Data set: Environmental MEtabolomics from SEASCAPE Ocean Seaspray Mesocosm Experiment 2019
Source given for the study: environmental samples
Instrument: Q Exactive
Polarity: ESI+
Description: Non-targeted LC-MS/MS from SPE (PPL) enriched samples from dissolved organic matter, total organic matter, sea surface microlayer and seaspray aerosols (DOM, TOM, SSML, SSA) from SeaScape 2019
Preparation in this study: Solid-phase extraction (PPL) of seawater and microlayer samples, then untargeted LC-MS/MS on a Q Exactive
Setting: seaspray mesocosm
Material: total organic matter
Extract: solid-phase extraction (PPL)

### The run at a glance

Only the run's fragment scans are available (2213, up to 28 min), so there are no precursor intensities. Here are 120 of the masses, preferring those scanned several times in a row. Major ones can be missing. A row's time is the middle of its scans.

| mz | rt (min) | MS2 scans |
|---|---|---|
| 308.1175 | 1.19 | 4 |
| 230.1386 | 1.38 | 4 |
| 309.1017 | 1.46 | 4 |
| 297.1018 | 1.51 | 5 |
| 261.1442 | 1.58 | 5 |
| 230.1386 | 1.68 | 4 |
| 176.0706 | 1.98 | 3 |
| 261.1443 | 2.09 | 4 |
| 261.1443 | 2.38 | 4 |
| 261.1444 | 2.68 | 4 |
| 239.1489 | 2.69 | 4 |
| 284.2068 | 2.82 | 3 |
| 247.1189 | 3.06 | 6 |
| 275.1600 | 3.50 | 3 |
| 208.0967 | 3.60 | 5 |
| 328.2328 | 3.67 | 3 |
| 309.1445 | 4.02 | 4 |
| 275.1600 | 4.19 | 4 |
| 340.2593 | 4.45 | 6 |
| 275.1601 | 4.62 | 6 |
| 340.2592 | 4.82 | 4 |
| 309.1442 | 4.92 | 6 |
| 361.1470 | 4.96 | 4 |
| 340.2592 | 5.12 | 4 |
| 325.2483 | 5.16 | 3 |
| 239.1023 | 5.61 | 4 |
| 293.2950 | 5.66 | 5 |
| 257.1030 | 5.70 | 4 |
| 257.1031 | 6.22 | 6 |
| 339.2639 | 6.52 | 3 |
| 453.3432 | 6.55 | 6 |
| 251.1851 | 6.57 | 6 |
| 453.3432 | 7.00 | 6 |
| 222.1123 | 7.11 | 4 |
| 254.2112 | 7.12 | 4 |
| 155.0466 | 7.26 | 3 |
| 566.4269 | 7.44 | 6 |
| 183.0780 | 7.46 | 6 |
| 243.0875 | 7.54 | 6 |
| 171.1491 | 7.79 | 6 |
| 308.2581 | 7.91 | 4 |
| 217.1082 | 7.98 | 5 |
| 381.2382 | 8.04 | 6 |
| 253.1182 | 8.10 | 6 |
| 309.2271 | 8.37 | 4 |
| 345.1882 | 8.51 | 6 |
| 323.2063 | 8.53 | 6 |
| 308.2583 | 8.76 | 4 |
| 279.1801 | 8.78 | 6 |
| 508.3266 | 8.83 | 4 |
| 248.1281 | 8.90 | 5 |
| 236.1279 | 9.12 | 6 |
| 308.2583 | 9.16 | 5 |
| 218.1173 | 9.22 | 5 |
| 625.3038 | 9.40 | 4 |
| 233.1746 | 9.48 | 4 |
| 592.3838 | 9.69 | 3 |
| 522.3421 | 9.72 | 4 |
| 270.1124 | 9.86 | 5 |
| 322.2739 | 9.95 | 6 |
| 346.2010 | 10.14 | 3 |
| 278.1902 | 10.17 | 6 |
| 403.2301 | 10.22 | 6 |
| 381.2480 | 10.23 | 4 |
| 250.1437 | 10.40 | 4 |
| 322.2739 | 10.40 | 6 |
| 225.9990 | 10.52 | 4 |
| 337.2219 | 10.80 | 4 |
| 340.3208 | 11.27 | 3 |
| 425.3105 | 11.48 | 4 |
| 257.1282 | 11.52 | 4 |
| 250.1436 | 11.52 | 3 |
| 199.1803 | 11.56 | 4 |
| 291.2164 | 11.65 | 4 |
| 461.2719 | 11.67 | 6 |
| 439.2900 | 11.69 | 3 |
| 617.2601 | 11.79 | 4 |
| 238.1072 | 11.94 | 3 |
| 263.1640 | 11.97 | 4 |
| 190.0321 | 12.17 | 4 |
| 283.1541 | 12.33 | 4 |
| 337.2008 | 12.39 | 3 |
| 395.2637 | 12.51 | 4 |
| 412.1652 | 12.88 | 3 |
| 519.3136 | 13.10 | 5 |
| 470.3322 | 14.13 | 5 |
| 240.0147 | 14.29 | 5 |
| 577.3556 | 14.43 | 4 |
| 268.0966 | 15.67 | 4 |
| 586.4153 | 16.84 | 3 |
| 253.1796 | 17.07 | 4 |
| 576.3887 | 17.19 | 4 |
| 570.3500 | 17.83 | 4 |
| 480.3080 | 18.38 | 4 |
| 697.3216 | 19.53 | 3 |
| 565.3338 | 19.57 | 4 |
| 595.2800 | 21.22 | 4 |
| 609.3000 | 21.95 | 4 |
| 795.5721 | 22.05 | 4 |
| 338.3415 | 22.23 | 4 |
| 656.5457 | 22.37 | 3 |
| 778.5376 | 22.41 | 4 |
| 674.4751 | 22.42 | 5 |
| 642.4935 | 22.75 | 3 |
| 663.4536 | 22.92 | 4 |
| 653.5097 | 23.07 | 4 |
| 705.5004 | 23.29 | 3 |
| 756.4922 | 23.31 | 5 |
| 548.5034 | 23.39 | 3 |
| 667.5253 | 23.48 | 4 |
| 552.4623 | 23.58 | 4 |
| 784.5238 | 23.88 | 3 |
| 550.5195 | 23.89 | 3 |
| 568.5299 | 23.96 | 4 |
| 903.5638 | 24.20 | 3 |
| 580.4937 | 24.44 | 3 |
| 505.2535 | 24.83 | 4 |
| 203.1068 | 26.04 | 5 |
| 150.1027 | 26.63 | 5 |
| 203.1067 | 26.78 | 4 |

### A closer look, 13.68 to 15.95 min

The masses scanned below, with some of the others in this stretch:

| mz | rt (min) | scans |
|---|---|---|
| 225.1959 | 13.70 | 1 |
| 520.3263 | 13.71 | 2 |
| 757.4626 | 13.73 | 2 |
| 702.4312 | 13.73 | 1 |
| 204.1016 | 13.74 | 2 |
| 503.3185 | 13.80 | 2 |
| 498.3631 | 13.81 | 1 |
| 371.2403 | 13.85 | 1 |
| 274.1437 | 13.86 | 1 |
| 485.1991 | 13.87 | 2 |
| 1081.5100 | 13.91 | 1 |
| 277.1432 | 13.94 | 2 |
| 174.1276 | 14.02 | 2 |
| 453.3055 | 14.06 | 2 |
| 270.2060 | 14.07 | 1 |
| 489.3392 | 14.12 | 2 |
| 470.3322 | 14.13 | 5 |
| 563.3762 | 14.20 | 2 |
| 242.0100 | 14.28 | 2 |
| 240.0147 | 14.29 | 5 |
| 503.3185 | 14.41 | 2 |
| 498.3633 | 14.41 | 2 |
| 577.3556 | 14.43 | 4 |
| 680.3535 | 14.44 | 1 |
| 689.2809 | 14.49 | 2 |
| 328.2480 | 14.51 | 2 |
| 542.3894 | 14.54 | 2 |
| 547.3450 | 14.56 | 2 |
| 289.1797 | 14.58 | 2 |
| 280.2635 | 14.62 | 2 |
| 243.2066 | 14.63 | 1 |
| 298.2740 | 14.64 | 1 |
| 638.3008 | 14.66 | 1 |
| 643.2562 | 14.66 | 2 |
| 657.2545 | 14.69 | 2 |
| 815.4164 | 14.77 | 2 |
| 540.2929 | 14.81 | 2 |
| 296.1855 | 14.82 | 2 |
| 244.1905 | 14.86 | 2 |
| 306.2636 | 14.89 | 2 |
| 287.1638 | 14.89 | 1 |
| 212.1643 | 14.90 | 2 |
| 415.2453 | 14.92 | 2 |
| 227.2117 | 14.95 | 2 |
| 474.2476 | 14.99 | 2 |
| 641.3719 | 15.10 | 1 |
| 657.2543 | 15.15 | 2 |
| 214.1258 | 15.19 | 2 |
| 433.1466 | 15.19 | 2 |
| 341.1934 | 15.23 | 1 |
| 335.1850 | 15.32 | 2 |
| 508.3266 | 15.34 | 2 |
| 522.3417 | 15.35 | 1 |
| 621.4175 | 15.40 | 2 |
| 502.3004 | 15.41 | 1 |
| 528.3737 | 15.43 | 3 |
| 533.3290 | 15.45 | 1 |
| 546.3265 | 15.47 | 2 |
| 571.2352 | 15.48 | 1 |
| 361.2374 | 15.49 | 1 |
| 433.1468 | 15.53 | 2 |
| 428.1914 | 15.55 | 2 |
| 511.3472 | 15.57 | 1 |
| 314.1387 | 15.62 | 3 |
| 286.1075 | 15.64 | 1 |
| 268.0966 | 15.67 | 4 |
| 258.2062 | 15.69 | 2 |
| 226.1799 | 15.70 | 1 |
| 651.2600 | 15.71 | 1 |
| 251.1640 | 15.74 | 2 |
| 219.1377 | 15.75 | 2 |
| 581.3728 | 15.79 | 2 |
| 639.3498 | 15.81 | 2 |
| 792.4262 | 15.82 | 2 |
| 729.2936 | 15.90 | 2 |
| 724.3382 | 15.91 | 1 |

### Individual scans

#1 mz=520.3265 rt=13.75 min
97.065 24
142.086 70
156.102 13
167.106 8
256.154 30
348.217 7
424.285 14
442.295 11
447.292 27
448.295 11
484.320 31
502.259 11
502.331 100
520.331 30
The ion is C29H46NO7+. A better scan would help confirm this.

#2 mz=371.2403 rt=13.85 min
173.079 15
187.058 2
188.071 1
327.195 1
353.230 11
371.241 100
Ion C18H36NaO6+, likely [M+Na]+ of C18H36O6; structure open. Estimated probability 0.99.
Annotated peaks:
m/z 371.241 C18H36NaO6+ (precursor)
m/z 353.230 C18H34NaO5+
m/z 187.058 C6H12NaO5+
m/z 173.079 C6H14NaO4+

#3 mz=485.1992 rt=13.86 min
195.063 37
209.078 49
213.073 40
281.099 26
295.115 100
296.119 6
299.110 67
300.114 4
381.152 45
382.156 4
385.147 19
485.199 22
Ion C21H34NaO11+, likely [M+Na]+ of C21H34O11; structure open. Estimated probability 1.00. Likely class: Carboxylic acids and derivatives.
Annotated peaks:
m/z 485.199 C21H34NaO11+ (precursor)
m/z 385.147 C16H26NaO9+
m/z 381.152 C17H26NaO8+
m/z 299.110 C12H20NaO7+
m/z 295.115 C13H20NaO6+
m/z 281.099 C12H18NaO6+
m/z 213.073 C8H14NaO5+
m/z 209.078 C9H14NaO4+
m/z 195.063 C8H12NaO4+
Candidates for C21H34O11 [M+Na]+, with the chance of each:
23% COC(=O)CC(C)OC(=O)CC(C)OC(=O)CC(C)OC(=O)CC(C)OC(=O)CC(C)O (in silico)
77% not listed

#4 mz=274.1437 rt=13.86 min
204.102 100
The ion is C16H20NO3+. Estimated probability 0.99.
Annotated peaks:
m/z 204.102 C12H14NO2+

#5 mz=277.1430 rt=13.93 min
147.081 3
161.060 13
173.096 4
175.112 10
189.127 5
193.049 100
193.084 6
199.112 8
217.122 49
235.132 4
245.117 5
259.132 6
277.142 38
The ion is C16H21O4+. Estimated probability 0.98.
Annotated peaks:
m/z 277.142 C16H21O4+ (precursor)
m/z 259.132 C16H19O3+
m/z 245.117 C15H17O3+
m/z 217.122 C14H17O2+
m/z 199.112 C14H15O+
m/z 193.049 C10H9O4+
m/z 189.127 C13H17O+
m/z 175.112 C12H15O+
m/z 173.096 C12H13O+
m/z 161.060 C10H9O2+

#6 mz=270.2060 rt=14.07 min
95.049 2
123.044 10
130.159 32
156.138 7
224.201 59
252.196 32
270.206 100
Ion C15H28NO3+, likely [M+H]+ of C15H27NO3; structure open. Estimated probability 0.96.
Annotated peaks:
m/z 270.206 C15H28NO3+ (precursor)
m/z 252.196 C15H26NO2+
m/z 224.201 C14H26NO+
m/z 156.138 C9H18NO+
m/z 130.159 C8H20N+
m/z 123.044 C7H7O2+

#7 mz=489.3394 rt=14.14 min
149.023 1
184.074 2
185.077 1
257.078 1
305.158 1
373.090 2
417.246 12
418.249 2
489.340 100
Ion C24H50NaO8+, likely [M+Na]+ of C24H50O8; structure open. Estimated probability 0.76.
Annotated peaks:
m/z 489.340 C24H50NaO8+ (precursor)
m/z 417.246 C19H38NaO8+
m/z 305.158 C12H26NaO7+
Candidates for C24H50O8 [M+Na]+, with the chance of each:
22% OCCCCCCCCCCCCOCCOCCOCCOCCOCCOCCO
18% CCCCCCCCCCOCCOCCOCCOCCOCCOCCOCCO
10% CCCCCCCCCCC(O)COCCOCCOCCOCCOCCOCCO
7% CC(C)CCCCCCCOCCOCCOCCOCCOCCOCCOCCO
43% not listed

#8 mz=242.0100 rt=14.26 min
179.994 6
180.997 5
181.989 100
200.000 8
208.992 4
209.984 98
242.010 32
Neutral losses: CH4O to 209.984, C2H4O2 to 181.989. Formula: undetermined. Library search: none.

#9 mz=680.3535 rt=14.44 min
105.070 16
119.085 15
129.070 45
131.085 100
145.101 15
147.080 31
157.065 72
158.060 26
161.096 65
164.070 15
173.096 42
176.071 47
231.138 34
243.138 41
Small ions: 145.101 C11H13+, 131.085 C10H11+, 129.070 C10H9+, 119.085 C9H11+, 105.070 C8H9+. Ranked ion formulas (unconfirmed): C37H50N3O9+ 0.24. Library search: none.

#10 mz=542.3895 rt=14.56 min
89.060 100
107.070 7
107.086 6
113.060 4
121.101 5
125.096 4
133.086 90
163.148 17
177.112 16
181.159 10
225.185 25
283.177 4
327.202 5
Ion C26H56NO10+, likely [M+NH4]+ of C26H52O10; structure open. Estimated probability 0.91.
Annotated peaks:
m/z 327.202 C14H31O8+
m/z 225.185 C14H25O2+
m/z 181.159 C12H21O+
m/z 177.112 C8H17O4+
m/z 163.148 C12H19+
m/z 133.086 C6H13O3+
m/z 121.101 C9H13+
m/z 107.086 C8H11+
m/z 107.070 C4H11O3+
m/z 89.060 C4H9O2+

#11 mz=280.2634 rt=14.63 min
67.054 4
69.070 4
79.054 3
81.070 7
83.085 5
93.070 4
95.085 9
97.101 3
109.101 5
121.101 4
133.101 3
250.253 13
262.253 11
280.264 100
The ion is C18H34NO+. Estimated probability 0.99.
Annotated peaks:
m/z 280.264 C18H34NO+ (precursor)
m/z 262.253 C18H32N+
m/z 250.253 C17H32N+
m/z 133.101 C10H13+
m/z 121.101 C9H13+
m/z 109.101 C8H13+
m/z 97.101 C7H13+
m/z 95.085 C7H11+
m/z 93.070 C7H9+
m/z 83.085 C6H11+
m/z 81.070 C6H9+
m/z 79.054 C6H7+
m/z 69.070 C5H9+
m/z 67.054 C5H7+

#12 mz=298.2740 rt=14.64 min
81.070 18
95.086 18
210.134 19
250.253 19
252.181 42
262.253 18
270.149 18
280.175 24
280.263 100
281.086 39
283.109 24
Ion C18H36NO2+, likely [M+H]+ of C18H35NO2; structure open. Estimated probability 0.86.
Annotated peaks:
m/z 280.263 C18H34NO+
m/z 262.253 C18H32N+
m/z 250.253 C17H32N+
m/z 95.086 C7H11+
m/z 81.070 C6H9+

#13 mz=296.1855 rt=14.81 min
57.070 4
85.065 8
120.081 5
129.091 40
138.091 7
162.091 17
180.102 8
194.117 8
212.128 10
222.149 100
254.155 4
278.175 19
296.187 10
Ion C16H26NO4+, likely [M+H]+ of C16H25NO4; structure open. Estimated probability 0.96.
Annotated peaks:
m/z 296.187 C16H26NO4+ (precursor)
m/z 278.175 C16H24NO3+
m/z 222.149 C13H20NO2+
m/z 212.128 C11H18NO3+
m/z 194.117 C11H16NO2+
m/z 180.102 C10H14NO2+
m/z 162.091 C10H12NO+
m/z 138.091 C8H12NO+
m/z 129.091 C7H13O2+
m/z 120.081 C8H10N+
m/z 85.065 C5H9O+
m/z 57.070 C4H9+

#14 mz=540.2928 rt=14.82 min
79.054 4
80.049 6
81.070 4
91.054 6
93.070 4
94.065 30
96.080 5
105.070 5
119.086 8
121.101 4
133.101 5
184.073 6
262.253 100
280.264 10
Ion formula probably C24H47NO10P+. Estimated probability 0.78.
Annotated peaks:
m/z 280.264 C18H34NO+
m/z 262.253 C18H32N+
m/z 184.073 C5H15NO4P+
m/z 133.101 C10H13+
m/z 119.086 C9H11+
m/z 105.070 C8H9+
m/z 96.080 C6H10N+
m/z 94.065 C6H8N+
m/z 93.070 C7H9+
m/z 91.054 C7H7+
m/z 80.049 C5H6N+

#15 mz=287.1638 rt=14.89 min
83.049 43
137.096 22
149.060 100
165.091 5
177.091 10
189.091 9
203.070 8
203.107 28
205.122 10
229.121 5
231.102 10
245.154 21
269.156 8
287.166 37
The ion is C18H23O3+. Estimated probability 1.00.
Annotated peaks:
m/z 287.166 C18H23O3+ (precursor)
m/z 245.154 C16H21O2+
m/z 231.102 C14H15O3+
m/z 229.121 C15H17O2+
m/z 205.122 C13H17O2+
m/z 203.107 C13H15O2+
m/z 203.070 C12H11O3+
m/z 189.091 C12H13O2+
m/z 177.091 C11H13O2+
m/z 165.091 C10H13O2+
m/z 149.060 C9H9O2+
m/z 137.096 C9H13O+
m/z 83.049 C5H7O+

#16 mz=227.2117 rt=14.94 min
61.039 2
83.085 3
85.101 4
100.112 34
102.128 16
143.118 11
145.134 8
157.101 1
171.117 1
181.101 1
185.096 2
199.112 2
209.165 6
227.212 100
Ion C13H27N2O+, likely [M+H]+ of C13H26N2O; structure open. Estimated probability 0.97.
Annotated peaks:
m/z 227.212 C13H27N2O+ (precursor)
m/z 145.134 C7H17N2O+
m/z 143.118 C7H15N2O+
m/z 102.128 C6H16N+
m/z 100.112 C6H14N+
m/z 85.101 C6H13+
m/z 83.085 C6H11+
Candidates for C13H26N2O [M+H]+, with the chance of each:
9% 1-cyclohexyl-3-(3-methylpentan-2-yl)urea, CCC(C)C(C)NC(=O)NC1CCCCC1
6% 1-cyclohexyl-3-(3,3-dimethylbutan-2-yl)urea, CC(NC(=O)NC1CCCCC1)C(C)(C)C
85% not listed

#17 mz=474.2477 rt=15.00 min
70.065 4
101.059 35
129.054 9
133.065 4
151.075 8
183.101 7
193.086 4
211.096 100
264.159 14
Ranked ion formulas (unconfirmed): C26H36NO7+ 0.74. Under C26H36NO7+: assigned product ions: 264.159 C15H22NO3+, 211.096 C11H15O4+, 183.101 C10H15O3+, 151.075 C9H11O2+, 129.054 C6H9O3+, 101.059 C5H9O2+. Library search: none.

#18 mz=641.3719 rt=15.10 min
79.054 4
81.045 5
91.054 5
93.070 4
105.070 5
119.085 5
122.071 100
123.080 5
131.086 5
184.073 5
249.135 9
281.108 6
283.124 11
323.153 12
Small ions: 122.071 C6H8N3+, 105.070 C8H9+. Formula: undetermined. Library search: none.

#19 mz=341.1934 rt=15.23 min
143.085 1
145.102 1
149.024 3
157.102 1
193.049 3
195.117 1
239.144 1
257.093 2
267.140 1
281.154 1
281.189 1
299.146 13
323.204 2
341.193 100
Ion formula probably C16H30NaO6+. This ion alone may not settle the call. Estimated probability 0.73.
Annotated peaks:
m/z 341.193 C16H30NaO6+ (precursor)
m/z 299.146 C13H24NaO6+
m/z 157.102 C12H13+
m/z 145.102 C11H13+
m/z 143.085 C11H11+

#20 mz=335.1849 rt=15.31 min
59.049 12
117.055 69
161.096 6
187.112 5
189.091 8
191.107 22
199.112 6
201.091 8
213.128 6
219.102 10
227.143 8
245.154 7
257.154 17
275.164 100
The ion is C19H27O5+. Estimated probability 0.94.
Annotated peaks:
m/z 275.164 C17H23O3+
m/z 257.154 C17H21O2+
m/z 245.154 C16H21O2+
m/z 227.143 C16H19O+
m/z 219.102 C13H15O3+
m/z 213.128 C15H17O+
m/z 201.091 C13H13O2+
m/z 199.112 C14H15O+
m/z 191.107 C12H15O2+
m/z 189.091 C12H13O2+
m/z 187.112 C13H15O+
m/z 161.096 C11H13O+
m/z 117.055 C5H9O3+
m/z 59.049 C3H7O+

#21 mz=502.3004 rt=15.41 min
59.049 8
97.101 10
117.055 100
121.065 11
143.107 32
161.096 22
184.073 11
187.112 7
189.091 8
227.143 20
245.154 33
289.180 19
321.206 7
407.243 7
Ion formula probably C25H44NO9+. Estimated probability 0.56.
Annotated peaks:
m/z 407.243 C23H35O6+
m/z 321.206 C19H29O4+
m/z 245.154 C16H21O2+
m/z 227.143 C16H19O+
m/z 189.091 C12H13O2+
m/z 187.112 C13H15O+
m/z 161.096 C11H13O+
m/z 143.107 C8H15O2+
m/z 121.065 C8H9O+
m/z 117.055 C5H9O3+
m/z 97.101 C7H13+
m/z 59.049 C3H7O+

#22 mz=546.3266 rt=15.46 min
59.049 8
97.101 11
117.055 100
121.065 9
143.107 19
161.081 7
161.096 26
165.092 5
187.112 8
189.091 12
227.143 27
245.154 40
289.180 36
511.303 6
Ion C27H48NO10+, likely [M+NH4]+ of C27H44O10; structure open. Estimated probability 0.94.
Annotated peaks:
m/z 289.180 C18H25O3+
m/z 245.154 C16H21O2+
m/z 227.143 C16H19O+
m/z 189.091 C12H13O2+
m/z 187.112 C13H15O+
m/z 165.092 C10H13O2+
m/z 161.096 C11H13O+
m/z 161.081 C7H13O4+
m/z 143.107 C8H15O2+
m/z 121.065 C8H9O+
m/z 117.055 C5H9O3+
m/z 97.101 C7H13+
m/z 59.049 C3H7O+

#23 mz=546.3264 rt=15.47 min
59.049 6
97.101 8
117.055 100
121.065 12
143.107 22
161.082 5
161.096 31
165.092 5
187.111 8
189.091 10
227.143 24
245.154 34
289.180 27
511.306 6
Ion C27H48NO10+, likely [M+NH4]+ of C27H44O10; structure open. Estimated probability 0.93.
Annotated peaks:
m/z 289.180 C18H25O3+
m/z 245.154 C16H21O2+
m/z 227.143 C16H19O+
m/z 189.091 C12H13O2+
m/z 187.111 C13H15O+
m/z 165.092 C10H13O2+
m/z 161.096 C11H13O+
m/z 161.082 C7H13O4+
m/z 143.107 C8H15O2+
m/z 121.065 C8H9O+
m/z 117.055 C5H9O3+
m/z 97.101 C7H13+
m/z 59.049 C3H7O+

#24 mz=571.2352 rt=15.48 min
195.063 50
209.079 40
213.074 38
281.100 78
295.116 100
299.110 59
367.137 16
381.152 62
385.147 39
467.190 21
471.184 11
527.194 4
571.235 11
Ion C25H40NaO13+, likely [M+Na]+ of C25H40O13; structure open. Estimated probability 0.99. Likely class: Carboxylic acids and derivatives.
Annotated peaks:
m/z 571.235 C25H40NaO13+ (precursor)
m/z 471.184 C20H32NaO11+
m/z 385.147 C16H26NaO9+
m/z 381.152 C17H26NaO8+
m/z 367.137 C16H24NaO8+
m/z 299.110 C12H20NaO7+
m/z 295.116 C13H20NaO6+
m/z 281.100 C12H18NaO6+
m/z 213.074 C8H14NaO5+
m/z 209.079 C9H14NaO4+
m/z 195.063 C8H12NaO4+
Candidates for C25H40O13 [M+Na]+, with the chance of each:
18% COC(=O)CC(C)OC(=O)CC(C)OC(=O)CC(C)OC(=O)CC(C)OC(=O)CC(C)OC(=O)CC(C)O (in silico)
4% CCC(O)C(=O)OC(CC)C(=O)OC(CC)C(=O)OC(CC)C(=O)OC(CC)C(=O)OC(CC)C(=O)OC
78% not listed

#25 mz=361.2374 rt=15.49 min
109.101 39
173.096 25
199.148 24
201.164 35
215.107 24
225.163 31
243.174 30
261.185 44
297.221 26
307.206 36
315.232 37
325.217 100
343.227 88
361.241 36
The ion is C22H33O4+. Estimated probability 1.00.
Annotated peaks:
m/z 361.241 C22H33O4+ (precursor)
m/z 343.227 C22H31O3+
m/z 325.217 C22H29O2+
m/z 315.232 C21H31O2+
m/z 307.206 C22H27O+
m/z 297.221 C21H29O+
m/z 261.185 C17H25O2+
m/z 243.174 C17H23O+
m/z 225.163 C17H21+
m/z 215.107 C14H15O2+
m/z 201.164 C15H21+
m/z 199.148 C15H19+
m/z 173.096 C12H13O+
m/z 109.101 C8H13+

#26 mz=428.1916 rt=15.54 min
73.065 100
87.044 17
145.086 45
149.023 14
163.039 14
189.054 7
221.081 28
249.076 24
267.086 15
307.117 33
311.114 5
Ion C20H30NO9+, likely [M+NH4]+ of C20H26O9; structure open. Estimated probability 0.98.
Annotated peaks:
m/z 307.117 C16H19O6+
m/z 267.086 C13H15O6+
m/z 249.076 C13H13O5+
m/z 221.081 C12H13O4+
m/z 189.054 C11H9O3+
m/z 163.039 C9H7O3+
m/z 149.023 C8H5O3+
m/z 145.086 C7H13O3+
m/z 87.044 C4H7O2+
m/z 73.065 C4H9O+

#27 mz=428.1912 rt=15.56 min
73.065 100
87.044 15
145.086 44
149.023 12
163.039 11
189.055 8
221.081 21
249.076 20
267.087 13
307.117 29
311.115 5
Ion C20H30NO9+, likely [M+NH4]+ of C20H26O9; structure open. Estimated probability 0.98.
Annotated peaks:
m/z 307.117 C16H19O6+
m/z 267.087 C13H15O6+
m/z 249.076 C13H13O5+
m/z 221.081 C12H13O4+
m/z 189.055 C11H9O3+
m/z 163.039 C9H7O3+
m/z 149.023 C8H5O3+
m/z 145.086 C7H13O3+
m/z 87.044 C4H7O2+
m/z 73.065 C4H9O+

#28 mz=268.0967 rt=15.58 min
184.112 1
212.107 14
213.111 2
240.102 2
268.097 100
The ion is C16H14NO3+. Estimated probability 0.99. Likely class: Coumarins and derivatives.
Annotated peaks:
m/z 268.097 C16H14NO3+ (precursor)
m/z 240.102 C15H14NO2+
m/z 212.107 C14H14NO+
m/z 184.112 C13H14N+

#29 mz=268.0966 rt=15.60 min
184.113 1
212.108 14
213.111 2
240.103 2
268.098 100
The ion is C16H14NO3+. Estimated probability 0.99. Likely class: Coumarins and derivatives.
Annotated peaks:
m/z 268.098 C16H14NO3+ (precursor)
m/z 240.103 C15H14NO2+
m/z 212.108 C14H14NO+
m/z 184.113 C13H14N+

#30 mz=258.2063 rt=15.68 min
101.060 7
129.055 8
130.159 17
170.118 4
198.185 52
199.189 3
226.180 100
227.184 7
Ion C14H28NO3+, likely [M+H]+ of C14H27NO3; structure open. Estimated probability 1.00. Likely class: Fatty Acyls.
Annotated peaks:
m/z 226.180 C13H24NO2+
m/z 198.185 C12H24NO+
m/z 170.118 C9H16NO2+
m/z 130.159 C8H20N+
m/z 129.055 C6H9O3+
m/z 101.060 C5H9O2+
Candidates for C14H27NO3 [M+H]+, with the chance of each:
19% CCCCN(CCCC)C(=O)CCCC(=O)OC (in silico)
81% not listed

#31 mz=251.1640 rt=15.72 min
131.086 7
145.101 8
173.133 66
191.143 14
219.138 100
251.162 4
The ion is C15H23O3+. Estimated probability 1.00.
Annotated peaks:
m/z 251.162 C15H23O3+ (precursor)
m/z 219.138 C14H19O2+
m/z 191.143 C13H19O+
m/z 173.133 C13H17+
m/z 145.101 C11H13+
m/z 131.086 C10H11+

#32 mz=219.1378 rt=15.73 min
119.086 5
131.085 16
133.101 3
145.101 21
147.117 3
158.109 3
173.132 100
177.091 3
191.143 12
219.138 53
The ion is C14H19O2+. Estimated probability 1.00.
Annotated peaks:
m/z 219.138 C14H19O2+ (precursor)
m/z 191.143 C13H19O+
m/z 173.132 C13H17+
m/z 145.101 C11H13+
m/z 131.085 C10H11+
m/z 119.086 C9H11+

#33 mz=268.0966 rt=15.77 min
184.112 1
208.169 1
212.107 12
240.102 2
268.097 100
The ion is C16H14NO3+. Estimated probability 1.00. Likely class: Coumarins and derivatives.
Annotated peaks:
m/z 268.097 C16H14NO3+ (precursor)
m/z 240.102 C15H14NO2+
m/z 212.107 C14H14NO+
m/z 184.112 C13H14N+

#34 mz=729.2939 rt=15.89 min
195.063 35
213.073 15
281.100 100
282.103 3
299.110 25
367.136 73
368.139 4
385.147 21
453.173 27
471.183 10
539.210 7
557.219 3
Ion C32H50NaO17+, likely [M+Na]+ of C32H50O17; structure open. Estimated probability 1.00. Likely class: Carboxylic acids and derivatives.
Annotated peaks:
m/z 539.210 C24H36NaO12+
m/z 471.183 C20H32NaO11+
m/z 453.173 C20H30NaO10+
m/z 385.147 C16H26NaO9+
m/z 367.136 C16H24NaO8+
m/z 299.110 C12H20NaO7+
m/z 281.100 C12H18NaO6+
m/z 213.073 C8H14NaO5+
m/z 195.063 C8H12NaO4+
Candidates for C32H50O17 [M+Na]+, with the chance of each:
23% CC(O)CC(=O)OC(C)CC(=O)OC(C)CC(=O)OC(C)CC(=O)OC(C)CC(=O)OC(C)CC(=O)OC(C)CC(=O)OC(C)CC(=O)O (in silico)
77% not listed

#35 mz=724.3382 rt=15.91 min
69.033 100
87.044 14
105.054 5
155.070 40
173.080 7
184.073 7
Comes out with scan 34, and together they fit one molecule, C32H50O17, as [M+Na]+ there and [M+NH4]+ here. So this ion is probably C32H54NO17+.
Annotated peaks:
m/z 173.080 C8H13O4+
m/z 155.070 C8H11O3+
m/z 105.054 C4H9O3+
m/z 87.044 C4H7O2+
m/z 69.033 C4H5O+
Candidates for C32H50O17 [M+NH4]+, with the chance of each:
23% CC(O)CC(=O)OC(C)CC(=O)OC(C)CC(=O)OC(C)CC(=O)OC(C)CC(=O)OC(C)CC(=O)OC(C)CC(=O)OC(C)CC(=O)O (in silico)
77% not listed

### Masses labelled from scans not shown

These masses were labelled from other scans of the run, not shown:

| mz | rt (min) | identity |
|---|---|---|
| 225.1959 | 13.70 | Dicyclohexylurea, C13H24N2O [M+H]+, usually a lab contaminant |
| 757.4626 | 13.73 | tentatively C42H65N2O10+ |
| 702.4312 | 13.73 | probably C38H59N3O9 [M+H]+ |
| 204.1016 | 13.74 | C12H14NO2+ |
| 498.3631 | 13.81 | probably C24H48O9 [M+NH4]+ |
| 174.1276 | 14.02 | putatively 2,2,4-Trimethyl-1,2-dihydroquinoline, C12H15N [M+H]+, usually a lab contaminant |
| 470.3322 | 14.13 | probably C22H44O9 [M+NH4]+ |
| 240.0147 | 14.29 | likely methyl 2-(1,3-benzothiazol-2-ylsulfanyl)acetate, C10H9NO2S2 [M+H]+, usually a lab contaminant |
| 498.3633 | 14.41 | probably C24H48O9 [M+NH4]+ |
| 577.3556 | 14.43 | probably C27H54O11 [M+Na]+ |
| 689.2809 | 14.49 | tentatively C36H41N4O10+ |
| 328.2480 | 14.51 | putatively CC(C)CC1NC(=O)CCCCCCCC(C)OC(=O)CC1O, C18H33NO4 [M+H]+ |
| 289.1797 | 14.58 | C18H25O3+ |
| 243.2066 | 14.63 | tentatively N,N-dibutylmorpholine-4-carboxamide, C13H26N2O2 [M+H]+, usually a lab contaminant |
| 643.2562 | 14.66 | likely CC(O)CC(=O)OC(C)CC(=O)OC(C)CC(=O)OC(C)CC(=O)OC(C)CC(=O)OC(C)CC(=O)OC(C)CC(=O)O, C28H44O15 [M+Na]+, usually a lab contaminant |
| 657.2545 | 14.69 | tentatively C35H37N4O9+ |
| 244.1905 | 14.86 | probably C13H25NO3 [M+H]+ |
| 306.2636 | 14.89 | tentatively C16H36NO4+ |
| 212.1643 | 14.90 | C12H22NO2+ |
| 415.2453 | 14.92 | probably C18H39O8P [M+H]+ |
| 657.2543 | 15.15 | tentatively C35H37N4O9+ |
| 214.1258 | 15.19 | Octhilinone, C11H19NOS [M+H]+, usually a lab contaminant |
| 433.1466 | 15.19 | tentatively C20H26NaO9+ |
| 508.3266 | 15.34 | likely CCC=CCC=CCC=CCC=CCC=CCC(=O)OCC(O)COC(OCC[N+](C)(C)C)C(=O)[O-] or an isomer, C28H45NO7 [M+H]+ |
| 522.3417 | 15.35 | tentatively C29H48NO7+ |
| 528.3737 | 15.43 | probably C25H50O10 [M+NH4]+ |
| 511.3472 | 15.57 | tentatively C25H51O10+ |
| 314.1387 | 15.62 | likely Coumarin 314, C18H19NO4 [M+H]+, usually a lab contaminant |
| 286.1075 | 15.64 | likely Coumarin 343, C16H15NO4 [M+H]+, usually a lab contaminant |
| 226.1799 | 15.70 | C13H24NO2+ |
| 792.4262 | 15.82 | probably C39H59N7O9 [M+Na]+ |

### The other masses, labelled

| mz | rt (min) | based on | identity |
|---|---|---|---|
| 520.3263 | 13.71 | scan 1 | probably C29H46NO7+ |
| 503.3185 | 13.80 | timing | probably [M+Na]+ of the molecule that gives 498.3631 (C24H48O9) |
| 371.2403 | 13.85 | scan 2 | probably C18H36O6 [M+Na]+ |
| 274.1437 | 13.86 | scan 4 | C16H20NO3+ |
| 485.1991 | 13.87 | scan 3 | probably C21H34O11 [M+Na]+ |
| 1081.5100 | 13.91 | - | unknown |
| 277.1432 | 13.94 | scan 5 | C16H21O4+ |
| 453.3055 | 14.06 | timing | probably [M+H]+ of the molecule that gives 470.3322 (C22H44O9) |
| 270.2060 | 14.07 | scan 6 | probably C15H27NO3 [M+H]+ |
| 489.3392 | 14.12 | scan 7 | probably C24H50O8 [M+Na]+ |
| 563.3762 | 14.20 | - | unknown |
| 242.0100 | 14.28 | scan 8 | unknown |
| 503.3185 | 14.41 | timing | probably [M+Na]+ of the molecule that gives 498.3633 (C24H48O9) |
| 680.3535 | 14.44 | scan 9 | unknown |
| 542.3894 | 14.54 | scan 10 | probably C26H52O10 [M+NH4]+ |
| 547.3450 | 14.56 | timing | probably [M+Na]+ of the molecule that gives 542.3894 (C26H52O10) |
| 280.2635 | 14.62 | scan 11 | C18H34NO+ |
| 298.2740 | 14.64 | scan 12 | probably C18H35NO2 [M+H]+ |
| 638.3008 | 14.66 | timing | probably [M+NH4]+ of the molecule that gives 643.2562 (C28H44O15), usually a lab contaminant |
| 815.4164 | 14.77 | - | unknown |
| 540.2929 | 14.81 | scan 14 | tentatively C24H47NO10P+ |
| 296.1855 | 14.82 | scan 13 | probably C16H25NO4 [M+H]+ |
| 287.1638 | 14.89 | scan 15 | C18H23O3+ |
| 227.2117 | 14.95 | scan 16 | probably C13H26N2O [M+H]+ |
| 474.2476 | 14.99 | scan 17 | unknown |
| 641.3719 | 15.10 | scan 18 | unknown |
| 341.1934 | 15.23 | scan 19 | tentatively C16H30NaO6+ |
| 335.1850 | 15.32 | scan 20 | C19H27O5+ |
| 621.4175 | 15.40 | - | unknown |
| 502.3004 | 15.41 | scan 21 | tentatively C25H44NO9+ |
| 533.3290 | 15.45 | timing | probably [M+Na]+ of the molecule that gives 528.3737 (C25H50O10) |
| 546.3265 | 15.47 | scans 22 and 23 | probably C27H44O10 [M+NH4]+ |
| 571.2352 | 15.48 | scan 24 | probably C25H40O13 [M+Na]+ |
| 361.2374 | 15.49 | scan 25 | C22H33O4+ |
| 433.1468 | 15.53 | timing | probably [M+Na]+ of the molecule that gives 428.1914 (C20H26O9) |
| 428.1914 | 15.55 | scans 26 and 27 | probably C20H26O9 [M+NH4]+ |
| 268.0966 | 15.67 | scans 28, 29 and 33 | C16H14NO3+ |
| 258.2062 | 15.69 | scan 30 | probably C14H27NO3 [M+H]+ |
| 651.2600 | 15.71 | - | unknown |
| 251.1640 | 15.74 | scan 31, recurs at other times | C15H23O3+ (perhaps background, or a peak's tail) |
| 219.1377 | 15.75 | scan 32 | C14H19O2+ |
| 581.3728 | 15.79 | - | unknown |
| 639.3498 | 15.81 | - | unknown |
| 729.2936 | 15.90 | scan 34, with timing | probably [M+Na]+ of the molecule that gives 724.3382 (C32H50O17) |
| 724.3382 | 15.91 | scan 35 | probably C32H50O17 [M+NH4]+ |

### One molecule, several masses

- At 13.81 min, 2 masses probably come from one molecule, C24H48O9: 498.3631 [M+NH4]+ and 503.3185 [M+Na]+.
- At 14.13 min, 2 masses probably come from one molecule, C22H44O9: 470.3322 [M+NH4]+ and 453.3055 [M+H]+.
- At 14.41 min, 2 masses probably come from one molecule, C24H48O9: 498.3633 [M+NH4]+ and 503.3185 [M+Na]+.
- At 14.54 min, 2 masses probably come from one molecule, C26H52O10: 542.3894 [M+NH4]+ and 547.3450 [M+Na]+.
- At 14.66 min, 2 masses probably come from one molecule, likely CC(O)CC(=O)OC(C)CC(=O)OC(C)CC(=O)OC(C)CC(=O)OC(C)CC(=O)OC(C)CC(=O)OC(C)CC(=O)O (C28H44O15), usually a lab contaminant: 643.2562 [M+Na]+ and 638.3008 [M+NH4]+.
- At 15.43 min, 2 masses probably come from one molecule, C25H50O10: 528.3737 [M+NH4]+ and 533.3290 [M+Na]+.
- At 15.55 min, 2 masses probably come from one molecule, C20H26O9: 428.1914 [M+NH4]+ and 433.1468 [M+Na]+.
- At 15.91 min, 2 masses probably come from one molecule, C32H50O17: 724.3382 [M+NH4]+ and 729.2936 [M+Na]+.